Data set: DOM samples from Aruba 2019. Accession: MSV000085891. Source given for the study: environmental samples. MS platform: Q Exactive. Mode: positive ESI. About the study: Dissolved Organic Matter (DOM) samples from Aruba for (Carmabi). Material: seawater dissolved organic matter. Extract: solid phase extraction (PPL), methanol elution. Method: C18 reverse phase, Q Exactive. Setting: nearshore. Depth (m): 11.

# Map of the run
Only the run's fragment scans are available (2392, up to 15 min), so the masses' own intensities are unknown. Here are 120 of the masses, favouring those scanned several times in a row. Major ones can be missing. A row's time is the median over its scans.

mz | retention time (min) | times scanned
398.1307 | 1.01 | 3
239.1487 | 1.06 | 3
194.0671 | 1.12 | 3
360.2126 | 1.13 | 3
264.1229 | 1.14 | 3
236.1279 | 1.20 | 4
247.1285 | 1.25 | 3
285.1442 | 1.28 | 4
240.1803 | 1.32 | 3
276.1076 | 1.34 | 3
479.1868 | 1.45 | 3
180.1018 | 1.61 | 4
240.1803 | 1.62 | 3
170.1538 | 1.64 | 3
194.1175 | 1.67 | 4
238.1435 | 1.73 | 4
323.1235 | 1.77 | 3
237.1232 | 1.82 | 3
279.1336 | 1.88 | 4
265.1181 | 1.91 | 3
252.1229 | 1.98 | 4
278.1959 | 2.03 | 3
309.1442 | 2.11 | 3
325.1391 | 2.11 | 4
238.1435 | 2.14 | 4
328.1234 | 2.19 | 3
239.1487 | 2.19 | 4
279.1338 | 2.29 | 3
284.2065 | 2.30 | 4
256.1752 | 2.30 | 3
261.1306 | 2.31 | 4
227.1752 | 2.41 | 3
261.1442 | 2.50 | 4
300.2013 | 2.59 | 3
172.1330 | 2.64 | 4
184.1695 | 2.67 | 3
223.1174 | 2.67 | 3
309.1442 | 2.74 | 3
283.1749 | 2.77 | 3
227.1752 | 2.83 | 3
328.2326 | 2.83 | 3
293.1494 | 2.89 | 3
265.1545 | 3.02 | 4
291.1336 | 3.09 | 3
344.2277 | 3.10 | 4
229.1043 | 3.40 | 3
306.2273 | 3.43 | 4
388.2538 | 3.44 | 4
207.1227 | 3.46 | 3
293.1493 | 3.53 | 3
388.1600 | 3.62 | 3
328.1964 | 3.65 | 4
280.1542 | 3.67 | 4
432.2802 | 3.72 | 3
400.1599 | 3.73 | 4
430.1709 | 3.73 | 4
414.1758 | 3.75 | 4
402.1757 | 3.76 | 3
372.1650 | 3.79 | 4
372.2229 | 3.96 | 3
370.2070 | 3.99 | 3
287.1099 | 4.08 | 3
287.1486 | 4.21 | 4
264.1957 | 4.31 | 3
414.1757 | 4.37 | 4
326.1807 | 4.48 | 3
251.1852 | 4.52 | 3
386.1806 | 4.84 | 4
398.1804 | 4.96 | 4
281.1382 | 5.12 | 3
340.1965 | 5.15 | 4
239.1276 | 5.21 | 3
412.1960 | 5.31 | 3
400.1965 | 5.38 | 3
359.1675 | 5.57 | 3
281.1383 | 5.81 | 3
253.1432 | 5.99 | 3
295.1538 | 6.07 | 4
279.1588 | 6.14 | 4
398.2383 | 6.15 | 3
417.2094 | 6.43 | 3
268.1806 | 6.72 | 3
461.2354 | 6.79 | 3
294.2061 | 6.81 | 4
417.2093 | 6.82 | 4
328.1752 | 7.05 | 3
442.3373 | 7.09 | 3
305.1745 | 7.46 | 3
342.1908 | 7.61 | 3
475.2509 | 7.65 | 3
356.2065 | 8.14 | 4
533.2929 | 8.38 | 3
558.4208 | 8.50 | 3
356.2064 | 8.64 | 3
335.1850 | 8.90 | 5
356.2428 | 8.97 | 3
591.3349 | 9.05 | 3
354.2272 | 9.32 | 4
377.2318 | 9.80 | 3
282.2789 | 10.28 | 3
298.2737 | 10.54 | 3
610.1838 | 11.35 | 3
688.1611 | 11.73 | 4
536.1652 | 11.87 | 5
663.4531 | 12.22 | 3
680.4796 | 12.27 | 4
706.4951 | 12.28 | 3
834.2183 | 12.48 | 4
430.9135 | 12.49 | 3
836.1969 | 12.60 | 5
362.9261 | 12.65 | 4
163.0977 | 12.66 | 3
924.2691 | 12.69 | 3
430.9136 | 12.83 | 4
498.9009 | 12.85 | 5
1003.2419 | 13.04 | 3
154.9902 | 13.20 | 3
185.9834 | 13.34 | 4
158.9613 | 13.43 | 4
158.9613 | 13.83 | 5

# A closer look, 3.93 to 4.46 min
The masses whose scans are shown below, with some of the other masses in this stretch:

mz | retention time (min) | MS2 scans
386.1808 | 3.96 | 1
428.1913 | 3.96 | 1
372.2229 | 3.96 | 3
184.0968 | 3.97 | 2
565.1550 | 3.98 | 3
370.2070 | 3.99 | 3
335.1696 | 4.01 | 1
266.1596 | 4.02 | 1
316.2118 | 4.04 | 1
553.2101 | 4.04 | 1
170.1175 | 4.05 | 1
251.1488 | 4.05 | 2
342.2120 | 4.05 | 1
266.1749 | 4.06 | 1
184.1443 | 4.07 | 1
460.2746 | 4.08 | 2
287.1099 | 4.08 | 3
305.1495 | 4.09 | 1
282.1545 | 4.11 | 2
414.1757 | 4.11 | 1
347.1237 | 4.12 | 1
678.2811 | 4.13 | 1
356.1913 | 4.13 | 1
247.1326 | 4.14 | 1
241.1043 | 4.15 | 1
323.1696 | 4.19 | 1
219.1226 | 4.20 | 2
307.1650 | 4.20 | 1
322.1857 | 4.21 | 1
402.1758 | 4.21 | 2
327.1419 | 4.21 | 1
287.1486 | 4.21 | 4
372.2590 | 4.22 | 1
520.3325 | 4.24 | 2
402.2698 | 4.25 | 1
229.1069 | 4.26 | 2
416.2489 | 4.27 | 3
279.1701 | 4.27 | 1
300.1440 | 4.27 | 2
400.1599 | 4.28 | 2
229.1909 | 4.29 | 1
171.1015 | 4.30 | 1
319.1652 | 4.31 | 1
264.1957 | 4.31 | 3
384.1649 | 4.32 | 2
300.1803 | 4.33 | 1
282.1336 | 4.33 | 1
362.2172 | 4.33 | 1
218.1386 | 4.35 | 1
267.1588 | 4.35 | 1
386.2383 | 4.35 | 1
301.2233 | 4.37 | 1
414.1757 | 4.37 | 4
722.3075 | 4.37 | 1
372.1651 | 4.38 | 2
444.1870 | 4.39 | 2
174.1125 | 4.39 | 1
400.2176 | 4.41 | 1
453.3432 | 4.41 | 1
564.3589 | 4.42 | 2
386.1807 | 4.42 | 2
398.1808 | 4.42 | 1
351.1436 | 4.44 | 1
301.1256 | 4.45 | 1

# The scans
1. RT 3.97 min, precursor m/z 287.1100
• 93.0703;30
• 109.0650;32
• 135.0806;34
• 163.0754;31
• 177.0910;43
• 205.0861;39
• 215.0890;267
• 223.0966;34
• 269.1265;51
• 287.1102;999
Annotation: Ion formula probably C11H20NaO7+. This ion alone may not settle the call.
Assigned peaks:
  93.0703 C7H9+
  109.0650 C7H9O+
  135.0806 C9H11O+
  163.0754 C10H11O2+
  215.0890 C8H16NaO5+ (loss of C3H4O2)
  287.1102 precursor

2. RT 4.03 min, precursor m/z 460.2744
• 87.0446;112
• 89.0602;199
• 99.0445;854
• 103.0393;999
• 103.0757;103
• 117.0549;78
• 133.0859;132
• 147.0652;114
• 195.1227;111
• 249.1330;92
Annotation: C19H42NO11+; most likely C19H38O11 as [M+NH4]+. No structure assigned. Likely class: Carboxylic acids and derivatives.
Assigned peaks:
  87.0446 C4H7O2+
  89.0602 C4H9O2+
  99.0445 C5H7O2+
  103.0393 C4H7O3+
  103.0757 C5H11O2+
  117.0549 C5H9O3+
  133.0859 C6H13O3+
  147.0652 C6H11O4+
  195.1227 C8H19O5+
  249.1330 C11H21O6+
Structure candidates for C19H38O11 [M+NH4]+, most likely first:
  9% O=C(O)CCOCCOCCOCCOCCOCCOCCOCCOCCO
  4% COC(=O)COCCOCCOCCOCCOCCOCCOCCOCCO
  87% none of these

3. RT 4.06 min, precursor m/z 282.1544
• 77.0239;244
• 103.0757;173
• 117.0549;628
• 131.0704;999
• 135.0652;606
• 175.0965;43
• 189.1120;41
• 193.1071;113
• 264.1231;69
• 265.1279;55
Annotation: C11H24NO7+; most likely C11H20O7 as [M+NH4]+. No structure assigned.
Assigned peaks:
  77.0239 C2H5O3+
  103.0757 C5H11O2+ (loss of C6H13NO5)
  117.0549 C5H9O3+ (loss of C6H15NO4)
  131.0704 C6H11O3+ (loss of C5H13NO4)
  135.0652 C5H11O4+ (loss of C6H13NO3)
  175.0965 C8H15O4+ (loss of C3H9NO3)
  189.1120 C9H17O4+ (loss of C2H7NO3)
  193.1071 C8H17O5+ (loss of C3H7NO2)
  265.1279 C11H21O7+ (loss of NH3)

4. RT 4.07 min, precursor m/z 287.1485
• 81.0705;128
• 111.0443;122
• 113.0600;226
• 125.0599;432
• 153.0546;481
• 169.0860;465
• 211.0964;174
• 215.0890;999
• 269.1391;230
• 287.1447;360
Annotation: Composition C14H23O6+; not identified further.
Assigned peaks:
  81.0705 C6H9+
  111.0443 C6H7O2+ (loss of C8H16O4)
  113.0600 C6H9O2+ (loss of C8H14O4)
  125.0599 C7H9O2+ (loss of C7H14O4)
  153.0546 C8H9O3+ (loss of C6H14O3)
  169.0860 C9H13O3+ (loss of C5H10O3)
  211.0964 C11H15O4+ (loss of C3H8O2)
  269.1391 C14H21O5+ (loss of H2O)

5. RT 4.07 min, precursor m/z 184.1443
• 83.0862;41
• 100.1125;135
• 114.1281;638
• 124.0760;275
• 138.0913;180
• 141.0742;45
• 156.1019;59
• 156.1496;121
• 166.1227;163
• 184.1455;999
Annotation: C9H18N3O+; most likely C9H17N3O as [M+H]+. No structure assigned.
Assigned peaks:
  83.0862 C6H11+ (loss of C3H7N3O)
  100.1125 C6H14N+ (loss of C3H4N2O)
  114.1281 C7H16N+ (loss of C2H2N2O)
  124.0760 C7H10NO+ (loss of C2H8N2)
  138.0913 C8H12NO+ (loss of CH6N2)
  156.1496 C8H18N3+ (loss of CO)
  184.1455 precursor
Structure candidates for C9H17N3O [M+H]+, most likely first:
  14% 2-amino-4-hexyl-1,4-dihydroimidazol-5-one, CCCCCCC1N=C(N)NC1=O
  9% CCCCCC1C(=O)N=C(N)N1C (in silico)
  77% none of these

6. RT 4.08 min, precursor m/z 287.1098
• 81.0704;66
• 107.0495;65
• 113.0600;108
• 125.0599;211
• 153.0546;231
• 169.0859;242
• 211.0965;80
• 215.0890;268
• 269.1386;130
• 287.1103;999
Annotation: Comes out with scan 3, and together they fit one molecule, C11H20O7, as [M+NH4]+ there and [M+Na]+ here. So this ion is probably C11H20NaO7+.
Assigned peaks:
  81.0704 C6H9+
  107.0495 C7H7O+
  113.0600 C6H9O2+ (loss of C5H11NaO5)
  125.0599 C7H9O2+
  153.0546 C8H9O3+
  169.0859 C9H13O3+
  211.0965 C11H15O4+
  215.0890 C8H16NaO5+ (loss of C3H4O2)
  287.1103 precursor

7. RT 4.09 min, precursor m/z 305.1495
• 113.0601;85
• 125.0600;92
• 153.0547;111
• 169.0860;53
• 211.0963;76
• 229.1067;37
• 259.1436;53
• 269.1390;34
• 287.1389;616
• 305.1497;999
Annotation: Composition C16H21N2O4+; not identified further.
Assigned peaks:
  113.0601 C6H9O2+ (loss of C10H12N2O2)
  125.0600 C7H9O2+ (loss of C9H12N2O2)
  153.0547 C8H9O3+ (loss of C8H12N2O)
  169.0860 C9H13O3+ (loss of C7H8N2O)
  211.0963 C11H15O4+ (loss of C5H6N2)
  259.1436 C15H19N2O2+ (loss of CH2O2)
  287.1389 C16H19N2O3+ (loss of H2O)
  305.1497 precursor

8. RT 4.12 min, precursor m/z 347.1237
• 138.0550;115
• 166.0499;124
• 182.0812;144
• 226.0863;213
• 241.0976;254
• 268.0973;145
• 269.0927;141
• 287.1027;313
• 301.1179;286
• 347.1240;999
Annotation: C17H19N2O6+; most likely C17H18N2O6 as [M+H]+. No structure assigned.
Assigned peaks:
  138.0550 C7H8NO2+
  166.0499 C8H8NO3+ (loss of C9H11NO3)
  182.0812 C9H12NO3+ (loss of C8H7NO3)
  226.0863 C14H12NO2+ (loss of C3H7NO4)
  241.0976 C14H13N2O2+ (loss of C3H6O4)
  268.0973 C16H14NO3+ (loss of CH5NO3)
  269.0927 C15H13N2O3+ (loss of C2H6O3)
  287.1027 C15H15N2O4+ (loss of C2H4O2)
  301.1179 C16H17N2O4+ (loss of CH2O2)
  347.1240 precursor

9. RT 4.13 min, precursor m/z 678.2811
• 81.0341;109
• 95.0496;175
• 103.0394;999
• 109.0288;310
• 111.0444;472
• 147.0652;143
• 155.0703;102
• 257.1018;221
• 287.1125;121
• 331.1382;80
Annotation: Low-mass fragments fit 155.0703 C8H11O3+, 147.0652 C6H11O4+, 111.0444 C6H7O2+, 109.0288 C6H5O2+, 103.0394 C4H7O3+, 95.0496 C6H7O+.

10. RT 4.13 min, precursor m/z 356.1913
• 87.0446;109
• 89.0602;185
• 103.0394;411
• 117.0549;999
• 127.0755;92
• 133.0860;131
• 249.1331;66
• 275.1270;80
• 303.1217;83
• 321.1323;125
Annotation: C14H30NO9+; most likely C14H26O9 as [M+NH4]+. No structure assigned.
Assigned peaks:
  87.0446 C4H7O2+
  89.0602 C4H9O2+
  103.0394 C4H7O3+
  117.0549 C5H9O3+
  127.0755 C7H11O2+
  133.0860 C6H13O3+
  249.1331 C11H21O6+ (loss of C3H9NO3)
Structure candidates for C14H26O9 [M+NH4]+, most likely first:
  12% COC(=O)COCCOCCOCCOCCOCC(=O)OC
  3% O=C(O)CCOCCOCCOCCOCCOCCC(=O)O
  85% none of these

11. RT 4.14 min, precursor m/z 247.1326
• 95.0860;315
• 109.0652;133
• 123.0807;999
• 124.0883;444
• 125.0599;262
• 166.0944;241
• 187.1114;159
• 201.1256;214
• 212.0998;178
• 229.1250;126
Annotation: Composition C15H19O3+; not identified further.
Assigned peaks:
  95.0860 C7H11+ (loss of C8H8O3)
  109.0652 C7H9O+ (loss of C8H10O2)
  123.0807 C8H11O+ (loss of C7H8O2)
  125.0599 C7H9O2+ (loss of C8H10O)
  187.1114 C13H15O+ (loss of C2H4O2)

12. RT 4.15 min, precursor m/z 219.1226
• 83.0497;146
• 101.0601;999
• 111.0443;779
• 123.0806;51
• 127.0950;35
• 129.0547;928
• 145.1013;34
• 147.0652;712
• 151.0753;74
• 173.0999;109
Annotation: C10H19O5+; most likely C10H18O5 as [M+H]+. No structure assigned.
Assigned peaks:
  83.0497 C5H7O+ (loss of C5H12O4)
  101.0601 C5H9O2+ (loss of C5H10O3)
  111.0443 C6H7O2+
  123.0806 C8H11O+
  129.0547 C6H9O3+ (loss of C4H10O2)
  147.0652 C6H11O4+ (loss of C4H8O)
  151.0753 C9H11O2+
Structure candidates for C10H18O5 [M+H]+, most likely first:
  14% 6-(2-hydroxybutoxy)-6-oxohexanoic acid, CCC(O)COC(=O)CCCCC(=O)O
  6% 6-(3-hydroxybutoxy)-6-oxohexanoic acid, CC(O)CCOC(=O)CCCCC(=O)O
  5% AA-BD linear, O=C(O)CCCCC(=O)OCCCCO
  75% none of these

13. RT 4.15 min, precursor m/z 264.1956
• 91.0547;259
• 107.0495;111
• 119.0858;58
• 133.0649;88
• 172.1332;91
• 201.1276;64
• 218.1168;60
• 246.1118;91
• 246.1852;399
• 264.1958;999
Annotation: Tentatively Desvenlafaxine, CN(C)CC(c1ccc(O)cc1)C1(O)CCCCC1 (C16H25NO2, [M+H]+).
Assigned peaks:
  91.0547 C7H7+ (loss of C9H19NO2)
  107.0495 C7H7O+ (loss of C9H19NO)
  119.0858 C9H11+ (loss of C7H15NO2)
  133.0649 C9H9O+ (loss of C7H17NO)
  172.1332 C9H18NO2+ (loss of C7H8)
  201.1276 C14H17O+
  246.1852 C16H24NO+ (loss of H2O)
  264.1958 precursor
Structure candidates for C16H25NO2 [M+H]+, most likely first:
  68% Desvenlafaxine, CN(C)CC(c1ccc(O)cc1)C1(O)CCCCC1
  32% none of these

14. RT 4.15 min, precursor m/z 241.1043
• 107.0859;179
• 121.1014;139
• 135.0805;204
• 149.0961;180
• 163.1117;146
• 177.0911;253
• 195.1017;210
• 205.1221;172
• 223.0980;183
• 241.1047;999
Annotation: Appears at about the same time as scan 12, and the two masses fit one molecule, C10H18O5, as [M+H]+ there and [M+Na]+ here. So this ion is probably C10H18NaO5+.
Assigned peaks:
  107.0859 C8H11+
  121.1014 C9H13+
  135.0805 C9H11O+
  149.0961 C10H13O+
  241.1047 precursor

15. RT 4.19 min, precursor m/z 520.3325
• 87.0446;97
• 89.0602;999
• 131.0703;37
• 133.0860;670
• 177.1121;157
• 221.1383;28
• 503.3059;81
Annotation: [M+NH4]+ of undecaethylene glycol (C22H46O12); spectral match. C(COCCOCCOCCO)OCCOCCOCCOCCOCCOCCOCCO.
Assigned peaks:
  87.0446 C4H7O2+
  89.0602 C4H9O2+ (*CCOCCO)
  131.0703 C6H11O3+
  133.0860 C6H13O3+ (*CCOCCOCCO)
  177.1121 C8H17O4+ (*CCOCCOCCOCCO)
  221.1383 C10H21O5+ (*CCOCCOCCOCCOCCO)
  503.3059 C22H47O12+ (loss of NH3)

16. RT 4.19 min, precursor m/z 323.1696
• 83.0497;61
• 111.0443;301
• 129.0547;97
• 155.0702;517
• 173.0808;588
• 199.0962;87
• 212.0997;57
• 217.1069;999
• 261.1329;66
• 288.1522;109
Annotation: Composition C14H27O8+; not identified further. Likely class: Fatty Acyls.
Assigned peaks:
  83.0497 C5H7O+
  111.0443 C6H7O2+
  129.0547 C6H9O3+ (loss of C8H18O5)
  155.0702 C8H11O3+
  173.0808 C8H13O4+ (loss of C6H14O4)
  217.1069 C10H17O5+ (loss of C4H10O3)
  261.1329 C12H21O6+ (loss of C2H6O2)

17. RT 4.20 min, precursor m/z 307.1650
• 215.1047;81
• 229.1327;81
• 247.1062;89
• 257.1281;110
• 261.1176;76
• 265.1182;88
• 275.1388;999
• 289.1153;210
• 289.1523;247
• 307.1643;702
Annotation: Ion formula probably C16H23N2O4+. The call may need more than this one scan.
Assigned peaks:
  257.1281 C15H17N2O2+
  265.1182 C13H17N2O4+ (loss of C3H6)
  275.1388 C15H19N2O3+ (loss of CH4O)
  307.1643 precursor
Structure candidates for C16H22N2O4 [M+H]+, most likely first:
  13% COC(=O)C(CCC(=O)NCCc1ccccc1)NC(C)=O (in silico)
  87% none of these

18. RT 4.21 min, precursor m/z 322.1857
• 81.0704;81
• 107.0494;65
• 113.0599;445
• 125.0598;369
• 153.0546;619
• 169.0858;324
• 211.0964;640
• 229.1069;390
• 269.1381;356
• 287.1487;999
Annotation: C14H28NO7+; most likely C14H24O7 as [M+NH4]+. No structure assigned.
Assigned peaks:
  81.0704 C6H9+
  107.0494 C7H7O+
  113.0599 C6H9O2+
  125.0598 C7H9O2+
  153.0546 C8H9O3+
  169.0858 C9H13O3+
  211.0964 C11H15O4+
  229.1069 C11H17O5+
  269.1381 C14H21O5+ (loss of 2 H2O + NH3)
  287.1487 C14H23O6+ (loss of H2O + NH3)

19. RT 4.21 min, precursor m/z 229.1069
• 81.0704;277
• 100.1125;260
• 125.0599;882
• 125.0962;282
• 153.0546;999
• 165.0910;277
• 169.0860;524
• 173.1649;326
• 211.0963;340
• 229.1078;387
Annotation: Composition C11H17O5+; not identified further.
Assigned peaks:
  81.0704 C6H9+ (loss of C5H8O5)
  125.0599 C7H9O2+ (loss of C4H8O3)
  125.0962 C8H13O+ (loss of C3H4O4)
  153.0546 C8H9O3+ (loss of C3H8O2)
  165.0910 C10H13O2+ (loss of CH2O2 + H2O)
  169.0860 C9H13O3+ (loss of C2H4O2)
  211.0963 C11H15O4+ (loss of H2O)
  229.1078 precursor

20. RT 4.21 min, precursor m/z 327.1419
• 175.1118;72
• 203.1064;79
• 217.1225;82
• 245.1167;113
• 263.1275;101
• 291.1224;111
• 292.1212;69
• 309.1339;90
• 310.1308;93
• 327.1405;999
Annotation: Elutes with scan 18, and the two masses fit one molecule, C14H24O7, as [M+NH4]+ there and [M+Na]+ here. That would make the ion C14H24NaO7+.
Assigned peaks:
  175.1118 C12H15O+
  203.1064 C13H15O2+
  327.1405 precursor

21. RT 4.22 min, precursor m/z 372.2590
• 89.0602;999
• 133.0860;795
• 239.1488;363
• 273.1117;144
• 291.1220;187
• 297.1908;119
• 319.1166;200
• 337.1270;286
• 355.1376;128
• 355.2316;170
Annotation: C16H38NO8+; most likely C16H34O8 as [M+NH4]+. No structure assigned.
Assigned peaks:
  89.0602 C4H9O2+
  133.0860 C6H13O3+
  239.1488 C10H23O6+ (loss of C6H15NO2)
  297.1908 C13H29O7+ (loss of C3H9NO)

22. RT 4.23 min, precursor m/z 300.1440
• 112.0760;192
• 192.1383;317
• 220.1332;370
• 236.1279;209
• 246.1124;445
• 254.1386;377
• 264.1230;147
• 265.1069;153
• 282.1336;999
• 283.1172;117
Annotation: Composition C14H22NO6+; not identified further.
Assigned peaks:
  112.0760 C6H10NO+ (loss of C8H12O5)
  192.1383 C12H18NO+ (loss of C2H4O5)
  220.1332 C13H18NO2+ (loss of CH4O4)
  236.1279 C13H18NO3+ (loss of CH2O2 + H2O)
  246.1124 C14H16NO3+ (loss of 3 H2O)
  254.1386 C13H20NO4+ (loss of CH2O2)
  264.1230 C14H18NO4+ (loss of 2 H2O)
  265.1069 C14H17O5+ (loss of H2O + NH3)
  282.1336 C14H20NO5+ (loss of H2O)
  283.1172 C14H19O6+ (loss of NH3)

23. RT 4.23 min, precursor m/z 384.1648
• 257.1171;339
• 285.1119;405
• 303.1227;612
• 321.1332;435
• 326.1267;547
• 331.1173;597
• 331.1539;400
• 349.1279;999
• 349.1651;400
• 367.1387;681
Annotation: Composition C18H26NO8+; not identified further.
Assigned peaks:
  257.1171 C16H17O3+
  285.1119 C17H17O4+
  303.1227 C17H19O5+
  321.1332 C17H21O6+ (loss of CH5NO2)
  331.1173 C18H19O6+ (loss of 2 H2O + NH3)
  349.1279 C18H21O7+ (loss of H2O + NH3)
  367.1387 C18H23O8+ (loss of NH3)

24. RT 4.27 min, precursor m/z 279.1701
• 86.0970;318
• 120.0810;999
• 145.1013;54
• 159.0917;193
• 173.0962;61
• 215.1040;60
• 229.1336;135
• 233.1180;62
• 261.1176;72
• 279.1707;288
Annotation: [M+H]+ of C15H22N2O3; a weak lead is H-Leu-Phe-OH, CC(C)CC(N)C(=O)NC(Cc1ccccc1)C(=O)O or something close to it. Likely class: Carboxylic acids and derivatives.
Assigned peaks:
  86.0970 C5H12N+ (loss of C10H11NO3)
  120.0810 C8H10N+ (loss of C7H13NO3)
  145.1013 C11H13+ (loss of C4H10N2O3)
  159.0917 C10H11N2+ (loss of C5H12O3)
  173.0962 C12H13O+ (loss of C3H10N2O2)
  229.1336 C14H17N2O+
  233.1180 C14H17O3+ (loss of CH6N2)
  279.1707 precursor

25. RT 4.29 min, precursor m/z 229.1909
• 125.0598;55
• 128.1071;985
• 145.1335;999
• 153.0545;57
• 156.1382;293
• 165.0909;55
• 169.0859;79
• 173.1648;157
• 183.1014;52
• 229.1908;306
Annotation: C12H25N2O2+; most likely C12H24N2O2 as [M+H]+. No structure assigned.
Assigned peaks:
  125.0598 C7H9O2+
  128.1071 C7H14NO+ (loss of C5H11NO)
  145.1335 C7H17N2O+ (loss of C5H8O)
  156.1382 C9H18NO+ (loss of C3H7NO)
  173.1648 C9H21N2O+ (loss of C3H4O)
  229.1908 precursor

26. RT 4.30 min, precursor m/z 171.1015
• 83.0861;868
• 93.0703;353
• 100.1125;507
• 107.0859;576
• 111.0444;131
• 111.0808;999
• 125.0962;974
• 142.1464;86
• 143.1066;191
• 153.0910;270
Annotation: C9H15O3+; most likely C9H14O3 as [M+H]+. No structure assigned.
Assigned peaks:
  83.0861 C6H11+ (loss of C3H4O3)
  93.0703 C7H9+ (loss of C2H6O3)
  107.0859 C8H11+ (loss of CH2O2 + H2O)
  111.0444 C6H7O2+ (loss of C3H8O)
  111.0808 C7H11O+ (loss of C2H4O2)
  125.0962 C8H13O+ (loss of CH2O2)
  143.1066 C8H15O2+ (loss of CO)
  153.0910 C9H13O2+ (loss of H2O)

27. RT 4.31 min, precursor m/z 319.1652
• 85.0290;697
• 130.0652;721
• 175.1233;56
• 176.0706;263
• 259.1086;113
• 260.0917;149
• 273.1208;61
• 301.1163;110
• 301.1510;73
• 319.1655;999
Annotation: [M+H]+ of C17H22N2O4; a weak lead is C[N+](C)(C)CC(CC(=O)[O-])OC(=O)Cc1c[nH]c2ccccc12 or something close to it.
Assigned peaks:
  85.0290 C4H5O2+
  130.0652 C9H8N+ (loss of C8H15NO4)
  175.1233 C11H15N2+ (loss of C6H8O4)
  176.0706 C10H10NO2+ (loss of C7H13NO2)
  259.1086 C14H15N2O3+ (loss of C3H8O)
  260.0917 C14H14NO4+ (loss of C3H9N)
  319.1655 precursor
Structure candidates for C17H22N2O4 [M+H]+, most likely first:
  42% C[N+](C)(C)CC(CC(=O)[O-])OC(=O)Cc1c[nH]c2ccccc12
  58% none of these

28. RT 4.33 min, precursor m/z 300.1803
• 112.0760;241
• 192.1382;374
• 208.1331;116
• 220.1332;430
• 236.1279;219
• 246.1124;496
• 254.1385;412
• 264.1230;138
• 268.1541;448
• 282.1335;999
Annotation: Ion formula probably C15H26NO5+.
Assigned peaks:
  112.0760 C6H10NO+ (loss of C9H16O4)
  192.1382 C12H18NO+ (loss of C3H8O4)
  208.1331 C12H18NO2+ (loss of C3H8O3)
  220.1332 C13H18NO2+
  236.1279 C13H18NO3+
  254.1385 C13H20NO4+ (loss of C2H6O)
  268.1541 C14H22NO4+ (loss of CH4O)

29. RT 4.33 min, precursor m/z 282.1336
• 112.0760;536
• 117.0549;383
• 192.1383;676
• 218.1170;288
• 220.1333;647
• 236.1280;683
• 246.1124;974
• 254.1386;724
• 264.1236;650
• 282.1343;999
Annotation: Composition C14H20NO5+; not identified further.
Assigned peaks:
  112.0760 C6H10NO+ (loss of C8H10O4)
  117.0549 C5H9O3+ (loss of C9H11NO2)
  192.1383 C12H18NO+ (loss of C2H2O4)
  218.1170 C13H16NO2+ (loss of CH2O2 + H2O)
  220.1333 C13H18NO2+ (loss of CH2O3)
  236.1280 C13H18NO3+ (loss of CH2O2)
  246.1124 C14H16NO3+ (loss of 2 H2O)
  254.1386 C13H20NO4+ (loss of CO)
  264.1236 C14H18NO4+ (loss of H2O)
  282.1343 precursor

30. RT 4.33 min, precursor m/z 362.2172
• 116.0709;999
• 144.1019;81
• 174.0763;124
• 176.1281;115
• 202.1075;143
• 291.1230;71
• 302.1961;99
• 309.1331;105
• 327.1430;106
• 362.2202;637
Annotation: Ranked ion formulas (unconfirmed): C17H32NO7+ 0.64. Assuming C17H32NO7+: assigned ions: 302.1961 C15H28NO5+, 202.1075 C9H16NO4+, 176.1281 C8H18NO3+, 174.0763 C7H12NO4+.

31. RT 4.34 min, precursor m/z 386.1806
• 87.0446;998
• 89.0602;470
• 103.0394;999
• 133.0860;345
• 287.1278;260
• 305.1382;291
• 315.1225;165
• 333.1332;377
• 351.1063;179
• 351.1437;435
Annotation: C18H28NO8+; most likely C18H24O8 as [M+NH4]+. No structure assigned.
Assigned peaks:
  87.0446 C4H7O2+
  89.0602 C4H9O2+
  103.0394 C4H7O3+
  133.0860 C6H13O3+
  287.1278 C17H19O4+
  305.1382 C17H21O5+
  315.1225 C18H19O5+
  333.1332 C18H21O6+ (loss of 2 H2O + NH3)
  351.1437 C18H23O7+ (loss of H2O + NH3)

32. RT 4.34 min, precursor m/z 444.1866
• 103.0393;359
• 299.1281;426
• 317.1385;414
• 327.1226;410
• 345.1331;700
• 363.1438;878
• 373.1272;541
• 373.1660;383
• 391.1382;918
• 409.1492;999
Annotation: C20H30NO10+; most likely C20H26O10 as [M+NH4]+. No structure assigned.
Assigned peaks:
  103.0393 C4H7O3+
  299.1281 C18H19O4+
  317.1385 C18H21O5+
  327.1226 C19H19O5+
  345.1331 C19H21O6+
  363.1438 C19H23O7+
  391.1382 C20H23O8+ (loss of 2 H2O + NH3)
  409.1492 C20H25O9+ (loss of H2O + NH3)

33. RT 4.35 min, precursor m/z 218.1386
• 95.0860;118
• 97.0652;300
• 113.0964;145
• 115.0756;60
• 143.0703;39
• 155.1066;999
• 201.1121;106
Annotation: Composition C10H20NO4+; not identified further.
Assigned peaks:
  95.0860 C7H11+ (loss of C3H9NO4)
  97.0652 C6H9O+ (loss of C4H11NO3)
  113.0964 C7H13O+ (loss of C3H7NO3)
  115.0756 C6H11O2+ (loss of C4H9NO2)
  155.1066 C9H15O2+ (loss of CH5NO2)
  201.1121 C10H17O4+ (loss of NH3)

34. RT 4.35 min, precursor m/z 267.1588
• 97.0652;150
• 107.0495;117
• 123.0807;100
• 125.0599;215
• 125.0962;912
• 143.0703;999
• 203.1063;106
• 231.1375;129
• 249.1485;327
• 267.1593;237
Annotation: C15H23O4+; most likely C15H22O4 as [M+H]+. No structure assigned.
Assigned peaks:
  97.0652 C6H9O+ (loss of C9H14O3)
  107.0495 C7H7O+ (loss of C8H16O3)
  123.0807 C8H11O+ (loss of C7H12O3)
  125.0599 C7H9O2+ (loss of C8H14O2)
  125.0962 C8H13O+ (loss of C7H10O3)
  143.0703 C7H11O3+ (loss of C8H12O)
  203.1063 C13H15O2+
  231.1375 C15H19O2+ (loss of 2 H2O)
  249.1485 C15H21O3+ (loss of H2O)
  267.1593 precursor

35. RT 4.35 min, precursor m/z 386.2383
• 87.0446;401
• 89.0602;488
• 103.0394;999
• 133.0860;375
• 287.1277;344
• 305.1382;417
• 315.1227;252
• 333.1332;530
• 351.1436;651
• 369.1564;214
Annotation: C16H36NO9+; most likely C16H32O9 as [M+NH4]+. No structure assigned. Much of the strong signal is not assigned to this ion.

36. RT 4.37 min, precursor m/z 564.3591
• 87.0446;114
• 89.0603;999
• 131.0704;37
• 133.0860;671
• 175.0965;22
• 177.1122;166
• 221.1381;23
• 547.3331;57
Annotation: [M+NH4]+, C24H50O13, OCCOCCOCCOCCOCCOCCOCCOCCOCCOCCOCCOCCO, dodecaethylene glycol [level 2].
Assigned peaks:
  87.0446 C4H7O2+
  89.0603 C4H9O2+ (*CCOCCO)
  131.0704 C6H11O3+
  133.0860 C6H13O3+ (*CCOCCOCCO)
  175.0965 C8H15O4+
  177.1122 C8H17O4+ (*CCOCCOCCOCCO)
  221.1381 C10H21O5+ (*CCOCCOCCOCCOCCO)
  547.3331 C24H51O13+ (loss of NH3)

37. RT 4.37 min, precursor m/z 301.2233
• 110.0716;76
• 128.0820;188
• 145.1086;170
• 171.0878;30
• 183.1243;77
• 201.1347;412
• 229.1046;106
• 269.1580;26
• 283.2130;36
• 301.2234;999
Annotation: Ion formula probably C14H29N4O3+.
Assigned peaks:
  110.0716 C5H8N3+ (loss of C9H21NO3)
  128.0820 C5H10N3O+ (loss of C9H19NO2)
  145.1086 C5H13N4O+ (loss of C9H16O2)
  171.0878 C6H11N4O2+ (loss of C8H18O)
  183.1243 C8H15N4O+ (loss of C6H14O2)
  201.1347 C8H17N4O2+ (loss of C6H12O)
  283.2130 C14H27N4O2+ (loss of H2O)
  301.2234 precursor

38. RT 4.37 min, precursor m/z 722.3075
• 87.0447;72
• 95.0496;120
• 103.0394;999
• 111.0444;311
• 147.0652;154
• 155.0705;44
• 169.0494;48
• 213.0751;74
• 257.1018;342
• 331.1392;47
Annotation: Low-mass fragments fit 147.0652 C6H11O4+, 111.0444 C6H7O2+, 103.0394 C4H7O3+, 95.0496 C6H7O+, 87.0447 C4H7O2+.

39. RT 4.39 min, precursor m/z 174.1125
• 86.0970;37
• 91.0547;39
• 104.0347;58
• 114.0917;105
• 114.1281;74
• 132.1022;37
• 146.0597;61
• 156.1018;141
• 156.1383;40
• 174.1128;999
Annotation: C8H16NO3+; most likely C8H15NO3 as [M+H]+. No structure assigned.
Assigned peaks:
  86.0970 C5H12N+ (loss of C3H4O3)
  91.0547 C7H7+
  104.0347 C3H6NO3+ (loss of C5H10)
  114.0917 C6H12NO+ (loss of C2H4O2)
  132.1022 C6H14NO2+ (loss of C2H2O)
  156.1018 C8H14NO2+ (loss of H2O)
  174.1128 precursor
Structure candidates for C8H15NO3 [M+H]+, most likely first:
  7% 3-(2-methylbutylamino)-3-oxopropanoic acid, CCC(C)CNC(=O)CC(=O)O
  5% 3-(3-methylbutylamino)-3-oxopropanoic acid, CC(C)CCNC(=O)CC(=O)O
  88% none of these

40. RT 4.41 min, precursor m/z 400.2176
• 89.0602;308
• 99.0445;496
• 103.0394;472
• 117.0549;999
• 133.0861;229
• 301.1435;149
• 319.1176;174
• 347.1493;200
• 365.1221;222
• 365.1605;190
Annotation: C16H34NO10+; most likely C16H30O10 as [M+NH4]+. No structure assigned.
Assigned peaks:
  89.0602 C4H9O2+
  99.0445 C5H7O2+
  103.0394 C4H7O3+
  117.0549 C5H9O3+
  133.0861 C6H13O3+
Structure candidates for C16H30O10 [M+NH4]+, most likely first:
  6% COC(=O)COCCOCCOCCOCCOCCOCC(=O)OC
  6% O=C(O)CCOCCOCCOCCOCCOCCOCCC(=O)O
  88% none of these

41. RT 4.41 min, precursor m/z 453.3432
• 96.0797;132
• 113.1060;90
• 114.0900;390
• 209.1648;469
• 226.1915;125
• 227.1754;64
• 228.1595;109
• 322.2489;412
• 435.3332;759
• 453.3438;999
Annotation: Composition C24H45N4O4+; not identified further.
Assigned peaks:
  209.1648 C12H21N2O+
  226.1915 C12H24N3O+
  227.1754 C12H23N2O2+
  228.1595 C12H22NO3+
  322.2489 C18H32N3O2+ (loss of C6H13NO2)
  435.3332 C24H43N4O3+ (loss of H2O)
  453.3438 precursor

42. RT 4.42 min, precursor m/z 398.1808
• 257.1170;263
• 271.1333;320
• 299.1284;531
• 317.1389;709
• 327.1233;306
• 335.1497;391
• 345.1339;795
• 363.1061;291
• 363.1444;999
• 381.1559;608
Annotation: C19H28NO8+; most likely C19H24O8 as [M+NH4]+. No structure assigned.
Assigned peaks:
  257.1170 C16H17O3+
  271.1333 C17H19O3+
  299.1284 C18H19O4+
  317.1389 C18H21O5+
  327.1233 C19H19O5+
  335.1497 C18H23O6+ (loss of CH5NO2)
  345.1339 C19H21O6+ (loss of 2 H2O + NH3)
  363.1444 C19H23O7+ (loss of H2O + NH3)
  381.1559 C19H25O8+ (loss of NH3)

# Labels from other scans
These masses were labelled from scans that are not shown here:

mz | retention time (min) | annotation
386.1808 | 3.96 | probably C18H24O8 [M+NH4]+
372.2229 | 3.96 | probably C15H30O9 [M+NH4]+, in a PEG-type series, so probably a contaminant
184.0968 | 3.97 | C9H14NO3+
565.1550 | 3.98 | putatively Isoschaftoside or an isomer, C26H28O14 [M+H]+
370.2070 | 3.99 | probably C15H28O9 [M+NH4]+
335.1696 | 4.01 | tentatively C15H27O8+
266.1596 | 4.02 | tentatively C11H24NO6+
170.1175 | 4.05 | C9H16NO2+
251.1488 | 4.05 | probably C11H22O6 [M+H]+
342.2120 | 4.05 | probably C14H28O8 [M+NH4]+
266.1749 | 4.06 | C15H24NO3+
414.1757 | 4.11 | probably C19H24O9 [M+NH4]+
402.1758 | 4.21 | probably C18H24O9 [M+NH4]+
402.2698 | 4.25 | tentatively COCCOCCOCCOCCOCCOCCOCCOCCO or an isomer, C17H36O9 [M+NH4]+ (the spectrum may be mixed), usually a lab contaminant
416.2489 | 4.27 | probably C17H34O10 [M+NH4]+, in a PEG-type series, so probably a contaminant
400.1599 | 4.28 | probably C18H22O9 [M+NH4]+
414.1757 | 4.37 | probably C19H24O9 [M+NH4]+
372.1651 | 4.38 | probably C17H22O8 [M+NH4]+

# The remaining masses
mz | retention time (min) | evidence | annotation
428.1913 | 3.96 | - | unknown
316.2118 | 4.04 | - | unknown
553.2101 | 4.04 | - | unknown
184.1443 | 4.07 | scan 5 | probably C9H17N3O [M+H]+
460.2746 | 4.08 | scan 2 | probably C19H38O11 [M+NH4]+, in a PEG-type series, so probably a contaminant
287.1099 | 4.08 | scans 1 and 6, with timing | probably [M+Na]+ of the molecule that gives 282.1545 (C11H20O7)
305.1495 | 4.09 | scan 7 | C16H21N2O4+
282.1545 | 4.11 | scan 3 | probably C11H20O7 [M+NH4]+
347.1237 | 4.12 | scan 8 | probably C17H18N2O6 [M+H]+
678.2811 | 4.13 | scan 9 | unknown
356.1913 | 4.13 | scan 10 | probably C14H26O9 [M+NH4]+
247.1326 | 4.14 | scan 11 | C15H19O3+
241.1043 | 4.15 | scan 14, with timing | probably [M+Na]+ of the molecule that gives 219.1226 (C10H18O5)
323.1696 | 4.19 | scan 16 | C14H27O8+
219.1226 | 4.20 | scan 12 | probably C10H18O5 [M+H]+
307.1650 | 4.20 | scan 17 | tentatively C16H23N2O4+
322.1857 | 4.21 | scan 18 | probably C14H24O7 [M+NH4]+
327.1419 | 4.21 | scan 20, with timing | probably [M+Na]+ of the molecule that gives 322.1857 (C14H24O7)
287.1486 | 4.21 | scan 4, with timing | probably [M+H-H2O]+ of the molecule that gives 322.1857 (C14H24O7)
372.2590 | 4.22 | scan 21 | probably C16H34O8 [M+NH4]+
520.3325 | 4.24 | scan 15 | putatively undecaethylene glycol, C22H46O12 [M+NH4]+, usually a lab contaminant
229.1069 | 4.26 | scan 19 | C11H17O5+
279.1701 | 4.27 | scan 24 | tentatively H-Leu-Phe-OH or an isomer, C15H22N2O3 [M+H]+
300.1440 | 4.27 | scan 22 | C14H22NO6+
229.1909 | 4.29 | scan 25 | probably C12H24N2O2 [M+H]+
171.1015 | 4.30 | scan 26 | probably C9H14O3 [M+H]+
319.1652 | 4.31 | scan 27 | tentatively C[N+](C)(C)CC(CC(=O)[O-])OC(=O)Cc1c[nH]c2ccccc12 or an isomer, C17H22N2O4 [M+H]+
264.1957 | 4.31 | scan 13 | tentatively Desvenlafaxine, C16H25NO2 [M+H]+
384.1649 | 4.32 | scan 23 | C18H26NO8+
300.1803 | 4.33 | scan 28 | tentatively C15H26NO5+
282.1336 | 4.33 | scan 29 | C14H20NO5+
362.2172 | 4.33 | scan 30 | unknown
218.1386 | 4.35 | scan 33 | C10H20NO4+
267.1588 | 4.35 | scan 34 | probably C15H22O4 [M+H]+
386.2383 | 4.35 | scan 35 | probably C16H32O9 [M+NH4]+ (the spectrum may be mixed)
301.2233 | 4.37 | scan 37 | tentatively C14H29N4O3+
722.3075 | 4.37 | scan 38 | unknown
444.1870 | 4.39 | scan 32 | probably C20H26O10 [M+NH4]+
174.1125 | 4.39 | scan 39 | probably C8H15NO3 [M+H]+
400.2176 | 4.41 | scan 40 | probably C16H30O10 [M+NH4]+
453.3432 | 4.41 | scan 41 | C24H45N4O4+
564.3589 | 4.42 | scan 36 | putatively dodecaethylene glycol, C24H50O13 [M+NH4]+, usually a lab contaminant
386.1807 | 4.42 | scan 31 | probably C18H24O8 [M+NH4]+
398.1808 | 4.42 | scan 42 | probably C19H24O8 [M+NH4]+
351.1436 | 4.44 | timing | probably [M+H-H2O]+ of the molecule that gives 386.1807 (C18H24O8)
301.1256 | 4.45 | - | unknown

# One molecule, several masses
- At 4.11 min, 2 masses probably come from one molecule, C11H20O7: 282.1545 [M+NH4]+ and 287.1099 [M+Na]+.
- At 4.20 min, 2 masses probably come from one molecule, C10H18O5: 219.1226 [M+H]+ and 241.1043 [M+Na]+.
- At 4.21 min, 3 masses probably come from one molecule, C14H24O7: 322.1857 [M+NH4]+, 327.1419 [M+Na]+ and 287.1486 [M+H-H2O]+.
- At 4.42 min, 2 masses probably come from one molecule, C18H24O8: 386.1807 [M+NH4]+ and 351.1436 [M+H-H2O]+.